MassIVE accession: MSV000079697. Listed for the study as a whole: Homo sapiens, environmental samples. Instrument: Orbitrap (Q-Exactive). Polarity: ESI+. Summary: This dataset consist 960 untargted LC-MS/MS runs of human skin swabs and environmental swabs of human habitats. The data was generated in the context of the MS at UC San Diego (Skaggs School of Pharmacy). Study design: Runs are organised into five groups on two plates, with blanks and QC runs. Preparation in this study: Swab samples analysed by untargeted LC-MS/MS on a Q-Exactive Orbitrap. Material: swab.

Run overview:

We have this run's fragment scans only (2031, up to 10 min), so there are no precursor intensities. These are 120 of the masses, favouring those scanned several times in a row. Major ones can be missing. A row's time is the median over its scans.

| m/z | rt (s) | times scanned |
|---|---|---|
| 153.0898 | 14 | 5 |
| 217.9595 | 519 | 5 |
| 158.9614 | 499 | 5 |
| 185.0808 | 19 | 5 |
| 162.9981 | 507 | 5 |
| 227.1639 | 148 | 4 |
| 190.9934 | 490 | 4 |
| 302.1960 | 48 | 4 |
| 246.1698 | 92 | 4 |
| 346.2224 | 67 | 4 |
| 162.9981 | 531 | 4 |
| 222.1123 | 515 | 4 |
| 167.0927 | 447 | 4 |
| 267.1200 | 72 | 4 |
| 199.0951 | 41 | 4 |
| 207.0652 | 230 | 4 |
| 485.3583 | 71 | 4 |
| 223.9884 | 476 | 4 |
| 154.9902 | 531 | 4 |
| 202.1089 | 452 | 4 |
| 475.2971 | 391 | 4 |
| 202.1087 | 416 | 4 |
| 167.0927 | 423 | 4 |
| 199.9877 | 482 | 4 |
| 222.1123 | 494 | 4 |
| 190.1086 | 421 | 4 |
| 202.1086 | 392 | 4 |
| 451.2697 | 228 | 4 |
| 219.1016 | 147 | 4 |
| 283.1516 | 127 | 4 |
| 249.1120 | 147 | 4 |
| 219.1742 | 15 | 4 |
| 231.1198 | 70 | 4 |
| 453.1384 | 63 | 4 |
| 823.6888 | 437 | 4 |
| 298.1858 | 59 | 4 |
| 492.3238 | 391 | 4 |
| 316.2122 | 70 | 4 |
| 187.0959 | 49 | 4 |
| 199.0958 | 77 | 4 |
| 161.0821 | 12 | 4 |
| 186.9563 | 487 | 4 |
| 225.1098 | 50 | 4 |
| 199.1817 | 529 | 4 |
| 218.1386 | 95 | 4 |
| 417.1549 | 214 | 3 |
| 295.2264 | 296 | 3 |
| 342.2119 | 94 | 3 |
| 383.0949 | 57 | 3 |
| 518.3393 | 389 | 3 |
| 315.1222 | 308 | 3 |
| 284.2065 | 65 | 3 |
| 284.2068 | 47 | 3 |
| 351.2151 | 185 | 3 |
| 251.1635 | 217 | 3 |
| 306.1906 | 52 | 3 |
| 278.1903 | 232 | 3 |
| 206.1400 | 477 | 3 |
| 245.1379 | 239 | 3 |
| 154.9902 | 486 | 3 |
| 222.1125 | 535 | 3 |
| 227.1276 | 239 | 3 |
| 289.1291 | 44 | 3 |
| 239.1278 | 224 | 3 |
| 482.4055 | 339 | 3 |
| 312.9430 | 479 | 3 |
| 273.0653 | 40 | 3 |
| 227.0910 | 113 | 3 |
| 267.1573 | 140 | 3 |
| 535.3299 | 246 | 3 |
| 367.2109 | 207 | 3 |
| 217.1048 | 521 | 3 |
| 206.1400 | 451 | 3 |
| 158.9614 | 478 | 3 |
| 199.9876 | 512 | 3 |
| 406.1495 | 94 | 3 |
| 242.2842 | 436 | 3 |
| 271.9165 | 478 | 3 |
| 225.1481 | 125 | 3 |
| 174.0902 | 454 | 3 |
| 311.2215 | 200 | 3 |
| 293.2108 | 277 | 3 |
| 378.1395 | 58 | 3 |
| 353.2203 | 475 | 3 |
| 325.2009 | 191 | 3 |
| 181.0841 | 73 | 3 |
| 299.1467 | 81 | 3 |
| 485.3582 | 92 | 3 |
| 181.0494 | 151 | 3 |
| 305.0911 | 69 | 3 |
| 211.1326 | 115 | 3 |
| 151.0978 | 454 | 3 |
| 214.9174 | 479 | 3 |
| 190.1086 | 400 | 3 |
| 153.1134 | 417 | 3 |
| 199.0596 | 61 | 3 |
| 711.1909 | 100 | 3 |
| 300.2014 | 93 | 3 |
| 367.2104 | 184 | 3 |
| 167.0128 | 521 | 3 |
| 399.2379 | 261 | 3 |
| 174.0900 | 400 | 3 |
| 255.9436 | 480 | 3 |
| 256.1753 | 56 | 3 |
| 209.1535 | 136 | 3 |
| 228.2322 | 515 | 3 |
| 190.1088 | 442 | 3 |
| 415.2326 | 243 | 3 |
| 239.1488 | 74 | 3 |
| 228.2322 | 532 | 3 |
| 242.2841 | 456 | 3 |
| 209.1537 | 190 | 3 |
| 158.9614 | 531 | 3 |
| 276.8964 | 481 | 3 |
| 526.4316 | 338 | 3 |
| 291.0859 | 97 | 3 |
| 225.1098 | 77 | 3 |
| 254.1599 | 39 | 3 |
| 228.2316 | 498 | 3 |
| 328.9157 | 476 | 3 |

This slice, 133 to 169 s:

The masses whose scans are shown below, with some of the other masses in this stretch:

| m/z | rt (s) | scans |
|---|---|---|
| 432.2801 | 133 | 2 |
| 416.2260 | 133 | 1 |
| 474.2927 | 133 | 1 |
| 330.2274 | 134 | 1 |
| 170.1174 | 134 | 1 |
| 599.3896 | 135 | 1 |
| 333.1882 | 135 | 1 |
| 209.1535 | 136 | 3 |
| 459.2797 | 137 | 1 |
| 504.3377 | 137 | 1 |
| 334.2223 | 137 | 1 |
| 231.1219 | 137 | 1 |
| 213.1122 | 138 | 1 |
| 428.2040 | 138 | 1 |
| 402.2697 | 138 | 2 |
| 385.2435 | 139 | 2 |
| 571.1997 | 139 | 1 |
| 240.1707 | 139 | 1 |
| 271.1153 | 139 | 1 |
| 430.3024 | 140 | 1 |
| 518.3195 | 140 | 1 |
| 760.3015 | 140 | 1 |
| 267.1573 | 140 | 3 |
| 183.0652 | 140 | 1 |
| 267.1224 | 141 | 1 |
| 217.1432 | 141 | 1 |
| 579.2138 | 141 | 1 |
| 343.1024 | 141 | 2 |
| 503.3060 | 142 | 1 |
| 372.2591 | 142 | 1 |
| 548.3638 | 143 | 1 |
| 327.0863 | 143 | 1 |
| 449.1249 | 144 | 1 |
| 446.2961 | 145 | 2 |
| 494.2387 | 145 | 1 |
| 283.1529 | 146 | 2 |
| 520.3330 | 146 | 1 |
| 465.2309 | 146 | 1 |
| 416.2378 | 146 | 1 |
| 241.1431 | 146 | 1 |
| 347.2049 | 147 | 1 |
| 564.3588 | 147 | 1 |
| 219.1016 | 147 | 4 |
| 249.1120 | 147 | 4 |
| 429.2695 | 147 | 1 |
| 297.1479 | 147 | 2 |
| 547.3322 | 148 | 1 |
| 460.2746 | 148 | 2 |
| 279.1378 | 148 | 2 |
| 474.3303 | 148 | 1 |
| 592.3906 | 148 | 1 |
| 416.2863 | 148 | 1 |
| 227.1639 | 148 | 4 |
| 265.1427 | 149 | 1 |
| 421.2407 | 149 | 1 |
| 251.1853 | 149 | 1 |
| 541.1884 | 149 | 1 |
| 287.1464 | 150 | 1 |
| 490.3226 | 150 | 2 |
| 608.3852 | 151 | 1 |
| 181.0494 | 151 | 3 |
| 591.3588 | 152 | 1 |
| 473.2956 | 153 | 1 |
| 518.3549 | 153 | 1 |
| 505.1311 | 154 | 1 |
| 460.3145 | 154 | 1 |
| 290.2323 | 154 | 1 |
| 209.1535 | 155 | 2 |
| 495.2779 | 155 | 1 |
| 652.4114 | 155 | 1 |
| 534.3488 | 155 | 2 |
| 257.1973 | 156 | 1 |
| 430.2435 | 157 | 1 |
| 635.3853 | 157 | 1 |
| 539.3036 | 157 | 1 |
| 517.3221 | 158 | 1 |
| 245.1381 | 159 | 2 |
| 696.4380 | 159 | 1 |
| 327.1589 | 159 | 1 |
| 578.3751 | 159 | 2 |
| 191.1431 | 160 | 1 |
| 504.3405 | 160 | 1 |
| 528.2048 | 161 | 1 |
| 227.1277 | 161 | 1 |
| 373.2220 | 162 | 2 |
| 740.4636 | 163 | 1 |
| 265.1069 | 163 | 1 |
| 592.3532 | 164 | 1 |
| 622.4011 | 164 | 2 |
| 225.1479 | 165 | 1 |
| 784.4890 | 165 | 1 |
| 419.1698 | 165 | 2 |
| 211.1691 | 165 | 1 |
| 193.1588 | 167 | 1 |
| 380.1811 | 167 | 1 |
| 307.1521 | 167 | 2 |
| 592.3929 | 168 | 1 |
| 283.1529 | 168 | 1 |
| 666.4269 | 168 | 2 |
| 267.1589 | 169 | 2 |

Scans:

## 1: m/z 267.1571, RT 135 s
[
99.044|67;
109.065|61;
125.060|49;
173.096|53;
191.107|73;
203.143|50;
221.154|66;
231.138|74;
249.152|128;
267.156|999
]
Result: Best ion formula, uncertain: C13H24NaO4+. The call may need more than this one scan.
Annotated peaks:
267.156 = precursor
125.060 = C7H9O2+
109.065 = C7H9O+
99.044 = C5H7O2+
Possible structures for C13H24O4 [M+Na]+ (probability):
19% Brassylic acid, O=C(O)CCCCCCCCCCCC(=O)O
3% CC(C)C(O)C1(C)CCC(C(=O)O)C(C)(C)O1
78% something else

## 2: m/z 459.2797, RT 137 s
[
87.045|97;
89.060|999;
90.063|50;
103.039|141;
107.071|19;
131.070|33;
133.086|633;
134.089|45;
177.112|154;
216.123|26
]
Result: [M+H]+ of C20H42O11: decaethylene glycol, OCCOCCOCCOCCOCCOCCOCCOCCOCCOCCO. Likely class: Organooxygen compounds.
Annotated peaks:
177.112 = C8H17O4+ (*CCOCCOCCOCCO)
103.039 = C4H7O3+
89.060 = C4H9O2+ (*CCOCCO)
87.045 = C4H7O2+
Possible structures for C20H42O11 [M+H]+ (probability):
90% decaethylene glycol, OCCOCCOCCOCCOCCOCCOCCOCCOCCOCCO
10% something else

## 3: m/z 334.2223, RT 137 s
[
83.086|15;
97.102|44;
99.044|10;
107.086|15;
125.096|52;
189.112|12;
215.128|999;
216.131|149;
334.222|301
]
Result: Composition C16H32NO6+; not identified further. This scan alone may not settle the call.
Annotated peaks:
334.222 = precursor
215.128 = C11H19O4+
97.102 = C7H13+

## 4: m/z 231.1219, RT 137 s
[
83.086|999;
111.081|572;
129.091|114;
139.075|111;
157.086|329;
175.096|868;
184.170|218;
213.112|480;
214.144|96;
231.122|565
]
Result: C11H19O5+; most likely C11H18O5 as [M+H]+. No structure assigned.
Annotated peaks:
231.122 = precursor
213.112 = C11H17O4+ loss of H2O
175.096 = C8H15O4+ loss of C3H4O
157.086 = C8H13O3+ loss of C3H6O2
139.075 = C8H11O2+ loss of C3H8O3
129.091 = C7H13O2+
111.081 = C7H11O+
83.086 = C6H11+
Possible structures for C11H18O5 [M+H]+ (probability):
23% 8-(oxiran-2-ylmethoxy)-8-oxooctanoic acid, O=C(O)CCCCCCC(=O)OCC1CO1
77% something else

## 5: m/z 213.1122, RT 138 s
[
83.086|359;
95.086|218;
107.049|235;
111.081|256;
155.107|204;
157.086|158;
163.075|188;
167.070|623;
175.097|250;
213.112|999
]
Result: Elutes with scan 4, and together they fit one molecule, C11H18O5, as [M+H]+ there and [M+H-H2O]+ here. That would make the ion C11H17O4+.
Annotated peaks:
213.112 = precursor
175.097 = C8H15O4+ loss of C3H2
167.070 = C9H11O3+ loss of C2H6O
163.075 = C10H11O2+
157.086 = C8H13O3+ loss of C3H4O
155.107 = C9H15O2+ loss of C2H2O2
111.081 = C7H11O+
107.049 = C7H7O+
95.086 = C7H11+
83.086 = C6H11+

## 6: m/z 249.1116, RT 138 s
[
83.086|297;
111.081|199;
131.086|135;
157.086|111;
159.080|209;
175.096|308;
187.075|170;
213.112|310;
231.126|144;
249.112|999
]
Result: Composition C14H17O4+; not identified further.
Annotated peaks:
249.112 = precursor
187.075 = C12H11O2+ loss of C2H6O2
159.080 = C11H11O+ loss of C3H6O3
157.086 = C8H13O3+ loss of C6H4O
131.086 = C10H11+
111.081 = C7H11O+
83.086 = C6H11+

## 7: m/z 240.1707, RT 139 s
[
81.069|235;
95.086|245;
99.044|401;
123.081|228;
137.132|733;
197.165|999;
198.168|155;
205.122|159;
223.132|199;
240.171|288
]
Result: C12H22N3O2+; most likely C12H21N3O2 as [M+H]+. No structure assigned.
Annotated peaks:
240.171 = precursor
197.165 = C11H21N2O+ loss of HNCO
137.132 = C10H17+
99.044 = C5H7O2+
95.086 = C7H11+
81.069 = C6H9+
Possible structures (probability):
18% (5-isocyanato-1,3,3-trimethylcyclohexyl)methylurea, CC1(C)CC(N=C=O)CC(C)(CNC(N)=O)C1 as [M+H]+
5% [3-(isocyanatomethyl)-3,5,5-trimethylcyclohexyl]urea, CC1(C)CC(NC(N)=O)CC(C)(CN=C=O)C1 as [M+H]+
4% Isophorone diisocyanate, CC1(C)CC(N=C=O)CC(C)(CN=C=O)C1 as [M+NH4]+
73% something else

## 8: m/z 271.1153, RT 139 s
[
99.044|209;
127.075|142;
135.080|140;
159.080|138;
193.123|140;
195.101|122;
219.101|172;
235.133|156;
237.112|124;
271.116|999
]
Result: Tentatively the lipid MG 8:1;O2 (C11H20O6, [M+Na]+). Another ion of the same compound would help confirm this.
Annotated peaks:
271.116 = precursor
195.101 = C11H15O3+
135.080 = C9H11O+
127.075 = C7H11O2+
99.044 = C5H7O2+

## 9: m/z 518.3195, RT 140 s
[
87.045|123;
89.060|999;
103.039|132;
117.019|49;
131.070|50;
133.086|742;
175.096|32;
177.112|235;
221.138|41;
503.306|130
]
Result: C22H48NO12+; most likely C22H44O12 as [M+NH4]+. No structure assigned.
Annotated peaks:
221.138 = C10H21O5+
177.112 = C8H17O4+
131.070 = C6H11O3+
117.019 = C4H5O4+
103.039 = C4H7O3+
89.060 = C4H9O2+
87.045 = C4H7O2+
Possible structures (probability):
23% COC(=O)CCOCCOCCOCCOCCOCCOCCOCCOCCOCCO as [M+NH4]+
22% NOCCOCCOCCOCCOCCOCCOCCOCCOCCOCCOCCO as [M+H]+
55% something else

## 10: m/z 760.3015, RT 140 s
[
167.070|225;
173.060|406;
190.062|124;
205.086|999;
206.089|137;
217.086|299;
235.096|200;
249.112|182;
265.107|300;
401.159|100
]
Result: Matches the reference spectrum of Eleutheroside E. Formula C34H46O18, ion [M+NH4]+, structure COc1cc(C2OCC3C(c4cc(OC)c(OC5OC(CO)C(O)C(O)C5O)c(OC)c4)OCC23)cc(OC)c1OC1OC(CO)C(O)C(O)C1O. A positional isomer or stereoisomer could give the same spectrum. Compound class: Lignans, neolignans and related compounds / Lignan glycosides.
Annotated peaks:
401.159 = C22H25O7+
265.107 = C14H17O5+
235.096 = C13H15O4+
217.086 = C13H13O3+
205.086 = C12H13O3+
190.062 = C11H10O3+•
173.060 = C11H9O2+
167.070 = C9H11O3+

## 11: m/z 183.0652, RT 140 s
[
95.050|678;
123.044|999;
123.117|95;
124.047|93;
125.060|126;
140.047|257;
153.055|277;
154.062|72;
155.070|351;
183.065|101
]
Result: C9H11O4+; most likely C9H10O4 as [M+H]+. No structure assigned.
Annotated peaks:
183.065 = precursor
155.070 = C8H11O3+ loss of CO
153.055 = C8H9O3+ loss of CH2O
140.047 = C7H8O3+•
125.060 = C7H9O2+ loss of C2H2O2
123.044 = C7H7O2+ loss of C2H4O2
95.050 = C6H7O+ loss of C3H4O3
Possible structures for C9H10O4 [M+H]+ (probability):
29% Syringaldehyde, COc1cc(C=O)cc(OC)c1O
3% 5-hydroxy-2,4-dimethoxybenzaldehyde, COc1cc(OC)c(C=O)cc1O
3% 4-hydroxy-2,5-dimethoxybenzaldehyde, COc1cc(C=O)c(OC)cc1O
65% something else

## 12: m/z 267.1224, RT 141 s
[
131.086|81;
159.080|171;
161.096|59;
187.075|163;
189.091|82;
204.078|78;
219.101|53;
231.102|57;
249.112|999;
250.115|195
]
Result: C14H19O5+; most likely C14H18O5 as [M+H]+. No structure assigned.
Annotated peaks:
249.112 = C14H17O4+ loss of H2O
231.102 = C14H15O3+ loss of 2 H2O
219.101 = C13H15O3+ loss of CH4O2
189.091 = C12H13O2+ loss of C2H6O3
187.075 = C12H11O2+
161.096 = C11H13O+
159.080 = C11H11O+
131.086 = C10H11+

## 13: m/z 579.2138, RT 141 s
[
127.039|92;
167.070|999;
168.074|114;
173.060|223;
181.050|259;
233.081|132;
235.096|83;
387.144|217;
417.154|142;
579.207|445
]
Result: Small ions: 127.039 C6H7O3+.

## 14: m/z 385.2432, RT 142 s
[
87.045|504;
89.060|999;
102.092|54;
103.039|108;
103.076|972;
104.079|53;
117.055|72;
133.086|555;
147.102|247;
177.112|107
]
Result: [M+H]+ of C17H36O9; best candidate, uncertain: COCCOCCOCCOCCOCCOCCOCCOCCO. Likely class: Organooxygen compounds.
Annotated peaks:
177.112 = C8H17O4+
147.102 = C7H15O3+
117.055 = C5H9O3+
103.076 = C5H11O2+
103.039 = C4H7O3+
89.060 = C4H9O2+
87.045 = C4H7O2+
Possible structures for C17H36O9 [M+H]+ (probability):
65% COCCOCCOCCOCCOCCOCCOCCOCCO
35% something else

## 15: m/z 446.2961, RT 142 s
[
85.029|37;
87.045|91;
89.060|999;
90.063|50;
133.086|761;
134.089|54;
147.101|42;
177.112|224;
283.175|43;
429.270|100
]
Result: C19H44NO10+; most likely C19H40O10 as [M+NH4]+. No structure assigned. Likely class: Organooxygen compounds.
Annotated peaks:
429.270 = C19H41O10+ loss of NH3
283.175 = C12H27O7+
177.112 = C8H17O4+
147.101 = C7H15O3+
89.060 = C4H9O2+
87.045 = C4H7O2+
Possible structures for C19H40O10 [M+NH4]+ (probability):
27% CC(O)COCCOCCOCCOCCOCCOCCOCCOCCO
9% CC(CO)OCCOCCOCCOCCOCCOCCOCCOCCO (in silico)
7% nonaethylene glycol monomethyl ether, COCCOCCOCCOCCOCCOCCOCCOCCOCCO
4% OCCCOCCOCCOCCOCCOCCOCCOCCOCCO (in silico)
53% something else

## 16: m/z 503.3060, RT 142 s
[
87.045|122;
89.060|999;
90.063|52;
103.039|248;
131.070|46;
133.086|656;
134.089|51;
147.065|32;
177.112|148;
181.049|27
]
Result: C22H46O12, seen as [M+H]+. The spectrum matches undecaethylene glycol, OCCOCCOCCOCCOCCOCCOCCOCCOCCOCCOCCO (MSI level 2). (Organic oxygen compounds > Organooxygen compounds).
Annotated peaks:
177.112 = C8H17O4+ (*CCOCCOCCOCCO)
131.070 = C6H11O3+
89.060 = C4H9O2+ (*CCOCCO)
87.045 = C4H7O2+

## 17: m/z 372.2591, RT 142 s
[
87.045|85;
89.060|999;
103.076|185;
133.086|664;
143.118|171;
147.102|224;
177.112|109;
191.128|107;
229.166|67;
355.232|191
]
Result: C16H38NO8+; most likely C16H34O8 as [M+NH4]+. No structure assigned. Likely class: Organooxygen compounds.
Annotated peaks:
355.232 = C16H35O8+ loss of NH3
191.128 = C9H19O4+
177.112 = C8H17O4+
147.102 = C7H15O3+
103.076 = C5H11O2+
89.060 = C4H9O2+
87.045 = C4H7O2+
Possible structures for C16H34O8 [M+NH4]+ (probability):
8% COCCOCCOCCOCCOCCOCCOCCOC
6% CC(O)COC(C)COCCOCCOCCOCCOCCO (in silico)
4% OCCCOCCOCCOCCOCCOCCOCCCO
82% something else

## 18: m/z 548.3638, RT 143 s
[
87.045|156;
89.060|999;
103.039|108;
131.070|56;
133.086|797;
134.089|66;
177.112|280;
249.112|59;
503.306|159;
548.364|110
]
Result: C24H54NO12+; most likely C24H50O12 as [M+NH4]+. No structure assigned. Likely class: Organooxygen compounds.
Annotated peaks:
548.364 = precursor
503.306 = C22H47O12+ loss of C2H7N
249.112 = C14H17O4+
177.112 = C8H17O4+
131.070 = C6H11O3+
103.039 = C4H7O3+
89.060 = C4H9O2+
87.045 = C4H7O2+
Possible structures for C24H50O12 [M+NH4]+ (probability):
13% CCOCCOCCOCCOCCOCCOCCOCCOCCOCCOCCOCCO (in silico)
87% something else

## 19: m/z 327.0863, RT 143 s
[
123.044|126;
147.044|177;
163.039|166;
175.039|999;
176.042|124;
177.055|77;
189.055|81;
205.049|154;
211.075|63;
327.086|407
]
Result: Composition C18H15O6+; not identified further. Likely class: Flavonoids.
Annotated peaks:
327.086 = precursor
211.075 = C14H11O2+
205.049 = C11H9O4+
189.055 = C11H9O3+
177.055 = C10H9O3+
175.039 = C10H7O3+
163.039 = C9H7O3+
147.044 = C9H7O2+
123.044 = C7H7O2+

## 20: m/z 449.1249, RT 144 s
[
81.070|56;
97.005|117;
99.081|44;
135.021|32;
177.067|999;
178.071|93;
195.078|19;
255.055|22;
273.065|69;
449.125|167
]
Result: [M+H]+ of C15H31O9P3; best candidate, uncertain: CCC1(COP(C)(=O)OCC2(CC)COP(C)(=O)OC2)COP(C)(=O)OC1. Likely class: Organic phosphonic acids and derivatives.
Annotated peaks:
449.125 = precursor
273.065 = C8H19O6P2+
177.067 = C7H14O3P+
99.081 = C6H11O+
97.005 = CH6O3P+
81.070 = C6H9+
Possible structures for C15H31O9P3 [M+H]+ (probability):
68% CCC1(COP(C)(=O)OCC2(CC)COP(C)(=O)OC2)COP(C)(=O)OC1
32% something else

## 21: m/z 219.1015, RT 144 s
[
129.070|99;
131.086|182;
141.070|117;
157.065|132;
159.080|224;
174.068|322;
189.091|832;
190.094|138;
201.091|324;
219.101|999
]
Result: Composition C13H15O3+; not identified further.
Annotated peaks:
219.101 = precursor
201.091 = C13H13O2+ loss of H2O
189.091 = C12H13O2+ loss of CH2O
174.068 = C11H10O2+•
159.080 = C11H11O+ loss of C2H4O2
157.065 = C11H9O+ loss of C2H6O2
141.070 = C11H9+ loss of C2H6O3
131.086 = C10H11+ loss of C3H4O3
129.070 = C10H9+ loss of C3H6O3

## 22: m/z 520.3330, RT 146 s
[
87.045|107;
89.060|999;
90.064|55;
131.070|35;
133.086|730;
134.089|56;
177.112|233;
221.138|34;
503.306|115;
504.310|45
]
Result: Comes out with scan 16, and the two masses fit one molecule, C22H46O12, as [M+H]+ there and [M+NH4]+ here. Neutral formula C22H46O12 ([M+NH4]+); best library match undecaethylene glycol, SMILES OCCOCCOCCOCCOCCOCCOCCOCCOCCOCCOCCO. (Organic oxygen compounds > Organooxygen compounds).
Annotated peaks:
503.306 = C22H47O12+ loss of NH3
221.138 = C10H21O5+ (*CCOCCOCCOCCOCCO)
177.112 = C8H17O4+ (*CCOCCOCCOCCO)
131.070 = C6H11O3+
89.060 = C4H9O2+ (*CCOCCO)
87.045 = C4H7O2+

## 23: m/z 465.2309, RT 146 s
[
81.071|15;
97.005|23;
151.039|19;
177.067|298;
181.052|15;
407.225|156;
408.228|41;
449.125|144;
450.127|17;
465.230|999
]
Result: C19H38NaO11+; most likely C19H38O11 as [M+Na]+. No structure assigned. Likely class: Carboxylic acids and derivatives. Another ion of the same compound would help confirm this.
Annotated peaks:
465.230 = precursor
407.225 = C17H36NaO9+ loss of C2H2O2
151.039 = C8H7O3+

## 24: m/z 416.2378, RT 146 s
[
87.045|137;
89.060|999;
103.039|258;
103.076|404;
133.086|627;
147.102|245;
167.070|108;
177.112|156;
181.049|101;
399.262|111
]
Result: Small ions: 103.076 C5H11O2+, 103.039 C4H7O3+, 89.060 C4H9O2+, 87.045 C4H7O2+. Commonly read as 89.060 (polyethylene glycol unit), though other structures fit.

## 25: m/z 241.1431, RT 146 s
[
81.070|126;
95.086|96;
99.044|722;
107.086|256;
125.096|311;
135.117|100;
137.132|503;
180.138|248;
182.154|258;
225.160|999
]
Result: C13H21O4+; most likely C13H20O4 as [M+H]+. No structure assigned.
Annotated peaks:
137.132 = C10H17+
135.117 = C10H15+
107.086 = C8H11+
99.044 = C5H7O2+
95.086 = C7H11+
81.070 = C6H9+

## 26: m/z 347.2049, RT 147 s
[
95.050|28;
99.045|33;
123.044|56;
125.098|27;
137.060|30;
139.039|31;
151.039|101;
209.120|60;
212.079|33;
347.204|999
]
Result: Best ion formula, uncertain: C15H32NaO7+. Another ion of the same compound would help confirm this.

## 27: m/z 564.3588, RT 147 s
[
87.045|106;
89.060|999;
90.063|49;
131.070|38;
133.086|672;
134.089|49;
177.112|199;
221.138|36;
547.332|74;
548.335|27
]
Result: Putatively dodecaethylene glycol (C24H50O13, [M+NH4]+): OCCOCCOCCOCCOCCOCCOCCOCCOCCOCCOCCOCCO. (Organic oxygen compounds > Organooxygen compounds).
Annotated peaks:
547.332 = C24H51O13+ loss of NH3
221.138 = C10H21O5+ (*CCOCCOCCOCCOCCO)
177.112 = C8H17O4+ (*CCOCCOCCOCCO)
131.070 = C6H11O3+
89.060 = C4H9O2+ (*CCOCCO)
87.045 = C4H7O2+

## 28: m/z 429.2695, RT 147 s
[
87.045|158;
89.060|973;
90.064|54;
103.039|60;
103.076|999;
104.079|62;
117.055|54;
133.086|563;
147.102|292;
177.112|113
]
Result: Comes out with scan 15, and together they fit one molecule, C19H40O10, as [M+NH4]+ there and [M+H]+ here. [M+H]+ of C19H40O10, probably nonaethylene glycol monomethyl ether, COCCOCCOCCOCCOCCOCCOCCOCCOCCO. Likely class: Organooxygen compounds.
Annotated peaks:
177.112 = C8H17O4+
147.102 = C7H15O3+ (*CCOCCOCCOC)
117.055 = C5H9O3+
103.076 = C5H11O2+ (*CCOCCOC)
103.039 = C4H7O3+
89.060 = C4H9O2+
87.045 = C4H7O2+
Possible structures for C19H40O10 [M+H]+ (probability):
76% nonaethylene glycol monomethyl ether, COCCOCCOCCOCCOCCOCCOCCOCCOCCO
24% something else

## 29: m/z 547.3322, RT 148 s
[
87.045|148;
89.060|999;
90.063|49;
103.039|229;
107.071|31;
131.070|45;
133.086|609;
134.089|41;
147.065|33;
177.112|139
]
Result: Appears at about the same time as scan 27, and together they fit one molecule, C24H50O13, as [M+NH4]+ there and [M+H]+ here. [M+H]+ of C24H50O13, probably dodecaethylene glycol, OCCOCCOCCOCCOCCOCCOCCOCCOCCOCCOCCOCCO. Likely class: Organooxygen compounds.
Annotated peaks:
177.112 = C8H17O4+ (*CCOCCOCCOCCO)
131.070 = C6H11O3+
103.039 = C4H7O3+
89.060 = C4H9O2+ (*CCOCCO)
87.045 = C4H7O2+
Possible structures for C24H50O13 [M+H]+ (probability):
82% dodecaethylene glycol, OCCOCCOCCOCCOCCOCCOCCOCCOCCOCCOCCOCCO
18% something else

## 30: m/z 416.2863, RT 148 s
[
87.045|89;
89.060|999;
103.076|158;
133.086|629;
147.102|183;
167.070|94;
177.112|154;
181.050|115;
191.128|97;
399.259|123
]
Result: C18H42NO9+; most likely C18H38O9 as [M+NH4]+. No structure assigned. Likely class: Organooxygen compounds.
Annotated peaks:
399.259 = C18H39O9+ loss of NH3
191.128 = C9H19O4+
181.050 = C9H9O4+
177.112 = C8H17O4+
167.070 = C9H11O3+
147.102 = C7H15O3+
103.076 = C5H11O2+
89.060 = C4H9O2+
87.045 = C4H7O2+
Possible structures for C18H38O9 [M+NH4]+ (probability):
13% CC(O)COC(C)COCCOCCOCCOCCOCCOCCO (in silico)
5% COCCOCCOCCOCCOCCOCCOCCOCCCO
5% COCCOCCOCCOCCOCCOCCOCCOCCOC
3% CC(CO)OCC(C)OCCOCCOCCOCCOCCOCCO (in silico)
74% something else

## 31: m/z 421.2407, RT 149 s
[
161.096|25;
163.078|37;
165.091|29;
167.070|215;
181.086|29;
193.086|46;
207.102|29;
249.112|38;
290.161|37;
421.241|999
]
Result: Appears at about the same time as scan 30, and the two masses fit one molecule, C18H38O9, as [M+NH4]+ there and [M+Na]+ here. So this ion is probably C18H38NaO9+.
Annotated peaks:
421.241 = precursor
207.102 = C12H15O3+
193.086 = C11H13O3+
181.086 = C10H13O3+
167.070 = C9H11O3+
165.091 = C10H13O2+
161.096 = C11H13O+

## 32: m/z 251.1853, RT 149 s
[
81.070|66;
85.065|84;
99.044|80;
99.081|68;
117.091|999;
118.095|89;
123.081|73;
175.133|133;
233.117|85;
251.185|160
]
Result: C12H27O5+; most likely C12H26O5 as [M+H]+. No structure assigned. Likely class: Organooxygen compounds.
Annotated peaks:
251.185 = precursor
175.133 = C9H19O3+ loss of C3H8O2
117.091 = C6H13O2+
99.081 = C6H11O+
99.044 = C5H7O2+
85.065 = C5H9O+
81.070 = C6H9+

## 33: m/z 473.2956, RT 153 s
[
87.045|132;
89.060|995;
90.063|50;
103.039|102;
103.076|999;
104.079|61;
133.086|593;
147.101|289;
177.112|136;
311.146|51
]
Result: [M+H]+ of C21H44O11; best candidate, uncertain: COCCOCCOCCOCCOCCOCCOCCOCCOCCOCCO. Likely class: Organooxygen compounds.
Annotated peaks:
177.112 = C8H17O4+
147.101 = C7H15O3+
103.076 = C5H11O2+
103.039 = C4H7O3+
89.060 = C4H9O2+
87.045 = C4H7O2+
Possible structures for C21H44O11 [M+H]+ (probability):
61% COCCOCCOCCOCCOCCOCCOCCOCCOCCOCCO
39% something else

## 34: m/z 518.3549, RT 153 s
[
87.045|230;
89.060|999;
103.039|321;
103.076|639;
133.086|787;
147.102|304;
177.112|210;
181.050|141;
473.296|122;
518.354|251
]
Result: Best ion formula, uncertain: C23H52NO11+. This scan alone may not settle the call.
Annotated peaks:
518.354 = precursor
473.296 = C21H45O11+ loss of C2H7N
181.050 = C9H9O4+
177.112 = C8H17O4+
147.102 = C7H15O3+
103.076 = C5H11O2+
103.039 = C4H7O3+
89.060 = C4H9O2+
87.045 = C4H7O2+

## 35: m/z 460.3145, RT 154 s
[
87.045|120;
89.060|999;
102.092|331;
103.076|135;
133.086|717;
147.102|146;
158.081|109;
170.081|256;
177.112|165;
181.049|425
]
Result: Small ions: 103.076 C5H11O2+, 102.092 C5H12NO+, 89.060 C4H9O2+, 87.045 C4H7O2+. Commonly read as 89.060 (polyethylene glycol unit), though other structures fit.

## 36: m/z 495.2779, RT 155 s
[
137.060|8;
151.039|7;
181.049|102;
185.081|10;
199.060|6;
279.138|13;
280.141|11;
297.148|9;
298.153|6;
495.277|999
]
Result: Comes out with scan 33, and the two masses fit one molecule, C21H44O11, as [M+H]+ there and [M+Na]+ here. [M+Na]+ of C21H44O11; best candidate, uncertain: COCCOCCOCCOCCOCCOCCOCCOCCOCCOCCO. Likely class: Organooxygen compounds. Another ion of the same compound would help confirm this.
Annotated peaks:
495.277 = precursor
199.060 = C9H11O5+
185.081 = C9H13O4+
181.049 = C9H9O4+
151.039 = C8H7O3+
137.060 = C8H9O2+

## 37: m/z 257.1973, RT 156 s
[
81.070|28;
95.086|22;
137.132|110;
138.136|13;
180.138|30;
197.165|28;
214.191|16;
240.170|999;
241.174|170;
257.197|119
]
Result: [M+H]+ of C12H24N4O2; best candidate, uncertain: [3-[(carbamoylamino)methyl]-3,5,5-trimethylcyclohexyl]urea, CC1(C)CC(NC(N)=O)CC(C)(CNC(N)=O)C1.
Annotated peaks:
257.197 = precursor
240.170 = C12H22N3O2+ loss of NH3
137.132 = C10H17+
Possible structures for C12H24N4O2 [M+H]+ (probability):
68% [3-[(carbamoylamino)methyl]-3,5,5-trimethylcyclohexyl]urea, CC1(C)CC(NC(N)=O)CC(C)(CNC(N)=O)C1
32% something else

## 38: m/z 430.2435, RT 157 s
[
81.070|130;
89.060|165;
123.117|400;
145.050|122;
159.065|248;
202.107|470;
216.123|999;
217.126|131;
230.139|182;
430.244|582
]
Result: C21H36NO8+; most likely C21H35NO8 as [M+H]+. No structure assigned.
Annotated peaks:
430.244 = precursor
230.139 = C11H20NO4+
216.123 = C10H18NO4+
202.107 = C9H16NO4+
159.065 = C7H11O4+
145.050 = C6H9O4+
123.117 = C9H15+
89.060 = C4H9O2+
81.070 = C6H9+
Possible structures for C21H35NO8 [M+H]+ (probability):
49% COC(=O)CCC(=O)OCCN1C(C)(C)CC(OC(=O)CCC(=O)OC)CC1(C)C
3% CC1(C)CC(OC(=O)CCCC(=O)O)CC(C)(C)N1CCOC(=O)CCCC(=O)O (in silico)
48% something else

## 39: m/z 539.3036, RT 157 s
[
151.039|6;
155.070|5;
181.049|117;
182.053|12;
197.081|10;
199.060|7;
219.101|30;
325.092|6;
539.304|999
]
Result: [M+Na]+ of C23H48O12; best candidate, uncertain: COCCOCCOCCOCCOCCOCCOCCOCCOCCOCCOCCO. Likely class: Organooxygen compounds. Another ion of the same compound would help confirm this.
Annotated peaks:
539.304 = precursor
219.101 = C13H15O3+
199.060 = C9H11O5+
197.081 = C10H13O4+
181.049 = C9H9O4+
155.070 = C8H11O3+
151.039 = C8H7O3+

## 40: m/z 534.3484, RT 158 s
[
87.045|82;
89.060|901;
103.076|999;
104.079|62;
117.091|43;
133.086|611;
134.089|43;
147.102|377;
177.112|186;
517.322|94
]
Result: Elutes with scan 39, and together they fit one molecule, C23H48O12, as [M+Na]+ there and [M+NH4]+ here. [M+NH4]+ of C23H48O12, probably COCCOCCOCCOCCOCCOCCOCCOCCOCCOCCOCCO. Likely class: Organooxygen compounds.
Annotated peaks:
517.322 = C23H49O12+ loss of NH3
177.112 = C8H17O4+
147.102 = C7H15O3+ (*CCOCCOCCOC)
117.091 = C6H13O2+
103.076 = C5H11O2+ (*CCOCCOC)
89.060 = C4H9O2+
87.045 = C4H7O2+
Possible structures for C23H48O12 [M+NH4]+ (probability):
77% COCCOCCOCCOCCOCCOCCOCCOCCOCCOCCOCCO
23% something else

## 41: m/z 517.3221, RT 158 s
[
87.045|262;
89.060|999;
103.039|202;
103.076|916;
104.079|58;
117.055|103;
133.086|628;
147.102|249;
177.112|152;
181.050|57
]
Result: Appears at about the same time as scan 40, and together they fit one molecule, C23H48O12, as [M+NH4]+ there and [M+H]+ here. [M+H]+ of C23H48O12; best candidate, uncertain: COCCOCCOCCOCCOCCOCCOCCOCCOCCOCCOCCO. Likely class: Organooxygen compounds.
Annotated peaks:
181.050 = C9H9O4+
177.112 = C8H17O4+
147.102 = C7H15O3+
117.055 = C5H9O3+
103.076 = C5H11O2+
103.039 = C4H7O3+
89.060 = C4H9O2+
87.045 = C4H7O2+
Possible structures for C23H48O12 [M+H]+ (probability):
69% COCCOCCOCCOCCOCCOCCOCCOCCOCCOCCOCCO
31% something else

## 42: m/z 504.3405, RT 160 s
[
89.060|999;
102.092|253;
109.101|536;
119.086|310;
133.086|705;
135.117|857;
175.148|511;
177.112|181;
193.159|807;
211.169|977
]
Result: Best ion formula, uncertain: C22H50NO11+. This scan alone may not settle the call.
Annotated peaks:
211.169 = C13H23O2+
193.159 = C13H21O+
177.112 = C8H17O4+
175.148 = C13H19+
135.117 = C10H15+
119.086 = C9H11+
109.101 = C8H13+
89.060 = C4H9O2+

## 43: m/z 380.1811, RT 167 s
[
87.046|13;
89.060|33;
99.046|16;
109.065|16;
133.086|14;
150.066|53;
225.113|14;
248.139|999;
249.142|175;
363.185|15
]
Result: [M+H]+ of C18H25N3O6, probably CCCCCC(=O)Cc1cnc2ccn(C3OC(CO)C(O)C3O)c(=O)n12. Likely class: Pyrimidine nucleosides.
Annotated peaks:
248.139 = C13H18N3O2+ (*n1ccc2ncc(CC(=O)CCCCC)n2c1=O)
150.066 = C7H8N3O+
Possible structures for C18H25N3O6 [M+H]+ (probability):
76% CCCCCC(=O)Cc1cnc2ccn(C3OC(CO)C(O)C3O)c(=O)n12
24% something else

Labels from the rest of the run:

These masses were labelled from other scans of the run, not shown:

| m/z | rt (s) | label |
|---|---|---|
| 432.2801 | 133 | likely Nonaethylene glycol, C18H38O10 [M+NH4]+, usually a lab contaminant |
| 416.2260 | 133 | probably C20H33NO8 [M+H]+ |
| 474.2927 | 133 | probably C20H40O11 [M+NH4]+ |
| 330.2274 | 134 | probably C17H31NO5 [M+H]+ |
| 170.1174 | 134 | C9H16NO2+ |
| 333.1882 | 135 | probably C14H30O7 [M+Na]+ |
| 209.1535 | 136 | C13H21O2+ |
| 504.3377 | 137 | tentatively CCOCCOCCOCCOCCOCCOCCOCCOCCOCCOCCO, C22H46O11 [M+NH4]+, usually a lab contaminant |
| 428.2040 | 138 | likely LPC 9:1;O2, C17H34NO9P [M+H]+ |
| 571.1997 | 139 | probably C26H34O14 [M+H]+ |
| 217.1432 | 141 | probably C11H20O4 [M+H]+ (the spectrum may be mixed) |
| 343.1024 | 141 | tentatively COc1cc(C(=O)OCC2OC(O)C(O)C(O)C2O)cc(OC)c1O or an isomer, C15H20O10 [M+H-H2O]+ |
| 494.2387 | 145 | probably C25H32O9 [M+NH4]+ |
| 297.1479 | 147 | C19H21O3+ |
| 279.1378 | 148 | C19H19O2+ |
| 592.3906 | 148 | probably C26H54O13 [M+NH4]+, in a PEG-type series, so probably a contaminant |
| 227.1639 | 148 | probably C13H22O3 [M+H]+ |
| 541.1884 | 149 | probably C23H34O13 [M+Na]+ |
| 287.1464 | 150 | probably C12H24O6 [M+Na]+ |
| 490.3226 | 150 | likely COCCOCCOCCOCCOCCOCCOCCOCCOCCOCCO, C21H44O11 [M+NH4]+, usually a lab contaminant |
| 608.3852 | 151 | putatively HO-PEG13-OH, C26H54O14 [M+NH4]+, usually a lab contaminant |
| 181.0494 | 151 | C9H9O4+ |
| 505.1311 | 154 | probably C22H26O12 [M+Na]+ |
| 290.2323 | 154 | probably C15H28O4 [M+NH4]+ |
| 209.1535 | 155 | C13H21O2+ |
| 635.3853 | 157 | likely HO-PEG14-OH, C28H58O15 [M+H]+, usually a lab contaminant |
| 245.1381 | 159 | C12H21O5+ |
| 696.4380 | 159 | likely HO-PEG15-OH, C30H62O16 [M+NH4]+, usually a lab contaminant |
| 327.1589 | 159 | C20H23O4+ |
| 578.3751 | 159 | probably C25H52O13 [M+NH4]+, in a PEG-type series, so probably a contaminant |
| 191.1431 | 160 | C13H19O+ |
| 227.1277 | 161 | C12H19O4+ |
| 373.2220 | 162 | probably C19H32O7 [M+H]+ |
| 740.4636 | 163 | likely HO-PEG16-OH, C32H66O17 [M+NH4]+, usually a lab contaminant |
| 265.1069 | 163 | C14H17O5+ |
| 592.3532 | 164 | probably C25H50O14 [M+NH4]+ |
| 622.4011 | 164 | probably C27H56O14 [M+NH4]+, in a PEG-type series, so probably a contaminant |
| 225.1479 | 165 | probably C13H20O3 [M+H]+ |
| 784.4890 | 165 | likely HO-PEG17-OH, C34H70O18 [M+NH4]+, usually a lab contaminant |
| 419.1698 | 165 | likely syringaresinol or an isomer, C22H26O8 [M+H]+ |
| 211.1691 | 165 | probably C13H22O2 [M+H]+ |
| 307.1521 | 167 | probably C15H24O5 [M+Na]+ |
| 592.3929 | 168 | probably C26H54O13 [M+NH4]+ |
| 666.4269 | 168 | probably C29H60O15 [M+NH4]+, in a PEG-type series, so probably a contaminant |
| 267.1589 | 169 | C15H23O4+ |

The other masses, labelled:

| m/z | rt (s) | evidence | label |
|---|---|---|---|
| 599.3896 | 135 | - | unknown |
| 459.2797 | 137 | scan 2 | decaethylene glycol, C20H42O11 [M+H]+, usually a lab contaminant |
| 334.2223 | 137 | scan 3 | probably C16H32NO6+ |
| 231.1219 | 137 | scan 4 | probably C11H18O5 [M+H]+ |
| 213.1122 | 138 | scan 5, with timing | probably [M+H-H2O]+ of the molecule that gives 231.1219 (C11H18O5) |
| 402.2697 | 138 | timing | probably [M+NH4]+ of the molecule that gives 385.2435 (tentatively COCCOCCOCCOCCOCCOCCOCCOCCO), usually a lab contaminant |
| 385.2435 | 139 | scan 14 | tentatively COCCOCCOCCOCCOCCOCCOCCOCCO, C17H36O9 [M+H]+, usually a lab contaminant |
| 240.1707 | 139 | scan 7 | probably C12H21N3O2 [M+H]+ |
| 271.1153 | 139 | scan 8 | tentatively MG 8:1;O2, C11H20O6 [M+Na]+ |
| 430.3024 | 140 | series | likely a PEG-type polymer or detergent, one of a series with steps of C2H4O |
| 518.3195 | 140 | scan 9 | probably C22H44O12 [M+NH4]+ |
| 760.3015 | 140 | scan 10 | putatively Eleutheroside E or an isomer, C34H46O18 [M+NH4]+ |
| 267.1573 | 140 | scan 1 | tentatively C13H24NaO4+ |
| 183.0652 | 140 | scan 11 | probably C9H10O4 [M+H]+ |
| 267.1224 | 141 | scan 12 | probably C14H18O5 [M+H]+ |
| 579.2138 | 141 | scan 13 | unknown |
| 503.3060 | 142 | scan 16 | putatively undecaethylene glycol, C22H46O12 [M+H]+, usually a lab contaminant |
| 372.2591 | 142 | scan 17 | probably C16H34O8 [M+NH4]+, in a PEG-type series, so probably a contaminant |
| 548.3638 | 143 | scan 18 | probably C24H50O12 [M+NH4]+, in a PEG-type series, so probably a contaminant |
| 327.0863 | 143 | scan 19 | C18H15O6+ |
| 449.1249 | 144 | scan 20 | tentatively CCC1(COP(C)(=O)OCC2(CC)COP(C)(=O)OC2)COP(C)(=O)OC1, C15H31O9P3 [M+H]+, usually a lab contaminant |
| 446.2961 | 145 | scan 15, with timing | probably [M+NH4]+ of the molecule that gives 429.2695 (likely nonaethylene glycol monomethyl ether), usually a lab contaminant |
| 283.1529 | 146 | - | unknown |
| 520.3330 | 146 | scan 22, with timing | probably [M+NH4]+ of the molecule that gives 503.3060 (putatively undecaethylene glycol), usually a lab contaminant |
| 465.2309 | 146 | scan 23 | probably C19H38O11 [M+Na]+ |
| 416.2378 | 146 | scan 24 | unknown |
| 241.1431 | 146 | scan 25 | probably C13H20O4 [M+H]+ |
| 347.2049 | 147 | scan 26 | tentatively C15H32NaO7+ |
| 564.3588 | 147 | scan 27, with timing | probably [M+NH4]+ of the molecule that gives 547.3322 (likely dodecaethylene glycol), usually a lab contaminant |
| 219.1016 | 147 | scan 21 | C13H15O3+ |
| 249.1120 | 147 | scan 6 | C14H17O4+ |
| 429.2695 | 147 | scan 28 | likely nonaethylene glycol monomethyl ether, C19H40O10 [M+H]+, usually a lab contaminant |
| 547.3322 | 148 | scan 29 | likely dodecaethylene glycol, C24H50O13 [M+H]+, usually a lab contaminant |
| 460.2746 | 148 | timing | probably [M+NH4]+ of the molecule that gives 465.2309 (C19H38O11) |
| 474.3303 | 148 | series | likely a PEG-type polymer or detergent, one of a series with steps of C2H4O |
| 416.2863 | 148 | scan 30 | probably C18H38O9 [M+NH4]+, in a PEG-type series, so probably a contaminant |
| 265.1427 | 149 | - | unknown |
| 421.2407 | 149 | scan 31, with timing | probably [M+Na]+ of the molecule that gives 416.2863 (C18H38O9), in a PEG-type series, so probably a contaminant |
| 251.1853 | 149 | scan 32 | probably C12H26O5 [M+H]+ |
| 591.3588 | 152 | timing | probably [M+H]+ of the molecule that gives 608.3852 (putatively HO-PEG13-OH), usually a lab contaminant |
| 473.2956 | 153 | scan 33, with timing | probably [M+H]+ of the molecule that gives 490.3226 (likely COCCOCCOCCOCCOCCOCCOCCOCCOCCOCCO), usually a lab contaminant |
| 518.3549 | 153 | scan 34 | tentatively C23H52NO11+, in a PEG-type series, so probably a contaminant |
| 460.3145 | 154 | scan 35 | unknown |
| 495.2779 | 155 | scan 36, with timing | probably [M+Na]+ of the molecule that gives 490.3226 (likely COCCOCCOCCOCCOCCOCCOCCOCCOCCOCCO), usually a lab contaminant |
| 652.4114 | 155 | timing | probably [M+NH4]+ of the molecule that gives 635.3853 (likely HO-PEG14-OH), usually a lab contaminant |
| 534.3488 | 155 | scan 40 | likely COCCOCCOCCOCCOCCOCCOCCOCCOCCOCCOCCO, C23H48O12 [M+NH4]+, usually a lab contaminant |
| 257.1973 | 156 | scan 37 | tentatively [3-[(carbamoylamino)methyl]-3,5,5-trimethylcyclohexyl]urea, C12H24N4O2 [M+H]+ |
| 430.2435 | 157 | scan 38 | probably C21H35NO8 [M+H]+ |
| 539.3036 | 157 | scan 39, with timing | probably [M+Na]+ of the molecule that gives 534.3488 (likely COCCOCCOCCOCCOCCOCCOCCOCCOCCOCCOCCO), usually a lab contaminant |
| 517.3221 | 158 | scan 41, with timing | probably [M+H]+ of the molecule that gives 534.3488 (likely COCCOCCOCCOCCOCCOCCOCCOCCOCCOCCOCCO), usually a lab contaminant |
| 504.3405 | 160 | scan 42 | tentatively C22H50NO11+ |
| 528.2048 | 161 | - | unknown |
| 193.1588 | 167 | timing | probably [M+H-H2O]+ of the molecule that gives 211.1691 (C13H22O2) |
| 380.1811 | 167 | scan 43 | likely CCCCCC(=O)Cc1cnc2ccn(C3OC(CO)C(O)C3O)c(=O)n12, C18H25N3O6 [M+H]+ |
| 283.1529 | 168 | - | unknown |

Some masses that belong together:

- At 137 s, 2 masses probably come from one molecule, C11H18O5: 231.1219 [M+H]+ and 213.1122 [M+H-H2O]+.
- At 139 s, 2 masses probably come from one molecule, tentatively COCCOCCOCCOCCOCCOCCOCCOCCO (C17H36O9), usually a lab contaminant: 385.2435 [M+H]+ and 402.2697 [M+NH4]+.
- At 142 s, 2 masses probably come from one molecule, putatively undecaethylene glycol (C22H46O12), usually a lab contaminant: 503.3060 [M+H]+ and 520.3330 [M+NH4]+.
- At 146 s, 2 masses probably come from one molecule, C19H38O11: 465.2309 [M+Na]+ and 460.2746 [M+NH4]+.
- At 147 s, 2 masses probably come from one molecule, likely nonaethylene glycol monomethyl ether (C19H40O10), usually a lab contaminant: 429.2695 [M+H]+ and 446.2961 [M+NH4]+.
- At 148 s, 2 masses probably come from one molecule, likely dodecaethylene glycol (C24H50O13), usually a lab contaminant: 547.3322 [M+H]+ and 564.3588 [M+NH4]+.
- At 148 s, 2 masses probably come from one molecule, C18H38O9, in a PEG-type series, so probably a contaminant: 416.2863 [M+NH4]+ and 421.2407 [M+Na]+.
- At 150 s, 3 masses probably come from one molecule, likely COCCOCCOCCOCCOCCOCCOCCOCCOCCOCCO (C21H44O11), usually a lab contaminant: 490.3226 [M+NH4]+, 473.2956 [M+H]+ and 495.2779 [M+Na]+.
- At 151 s, 2 masses probably come from one molecule, putatively HO-PEG13-OH (C26H54O14), usually a lab contaminant: 608.3852 [M+NH4]+ and 591.3588 [M+H]+.
- At 155 s, 3 masses probably come from one molecule, likely COCCOCCOCCOCCOCCOCCOCCOCCOCCOCCOCCO (C23H48O12), usually a lab contaminant: 534.3488 [M+NH4]+, 517.3221 [M+H]+ and 539.3036 [M+Na]+.
- At 157 s, 2 masses probably come from one molecule, likely HO-PEG14-OH (C28H58O15), usually a lab contaminant: 635.3853 [M+H]+ and 652.4114 [M+NH4]+.
- At 165 s, 2 masses probably come from one molecule, C13H22O2: 211.1691 [M+H]+ and 193.1588 [M+H-H2O]+.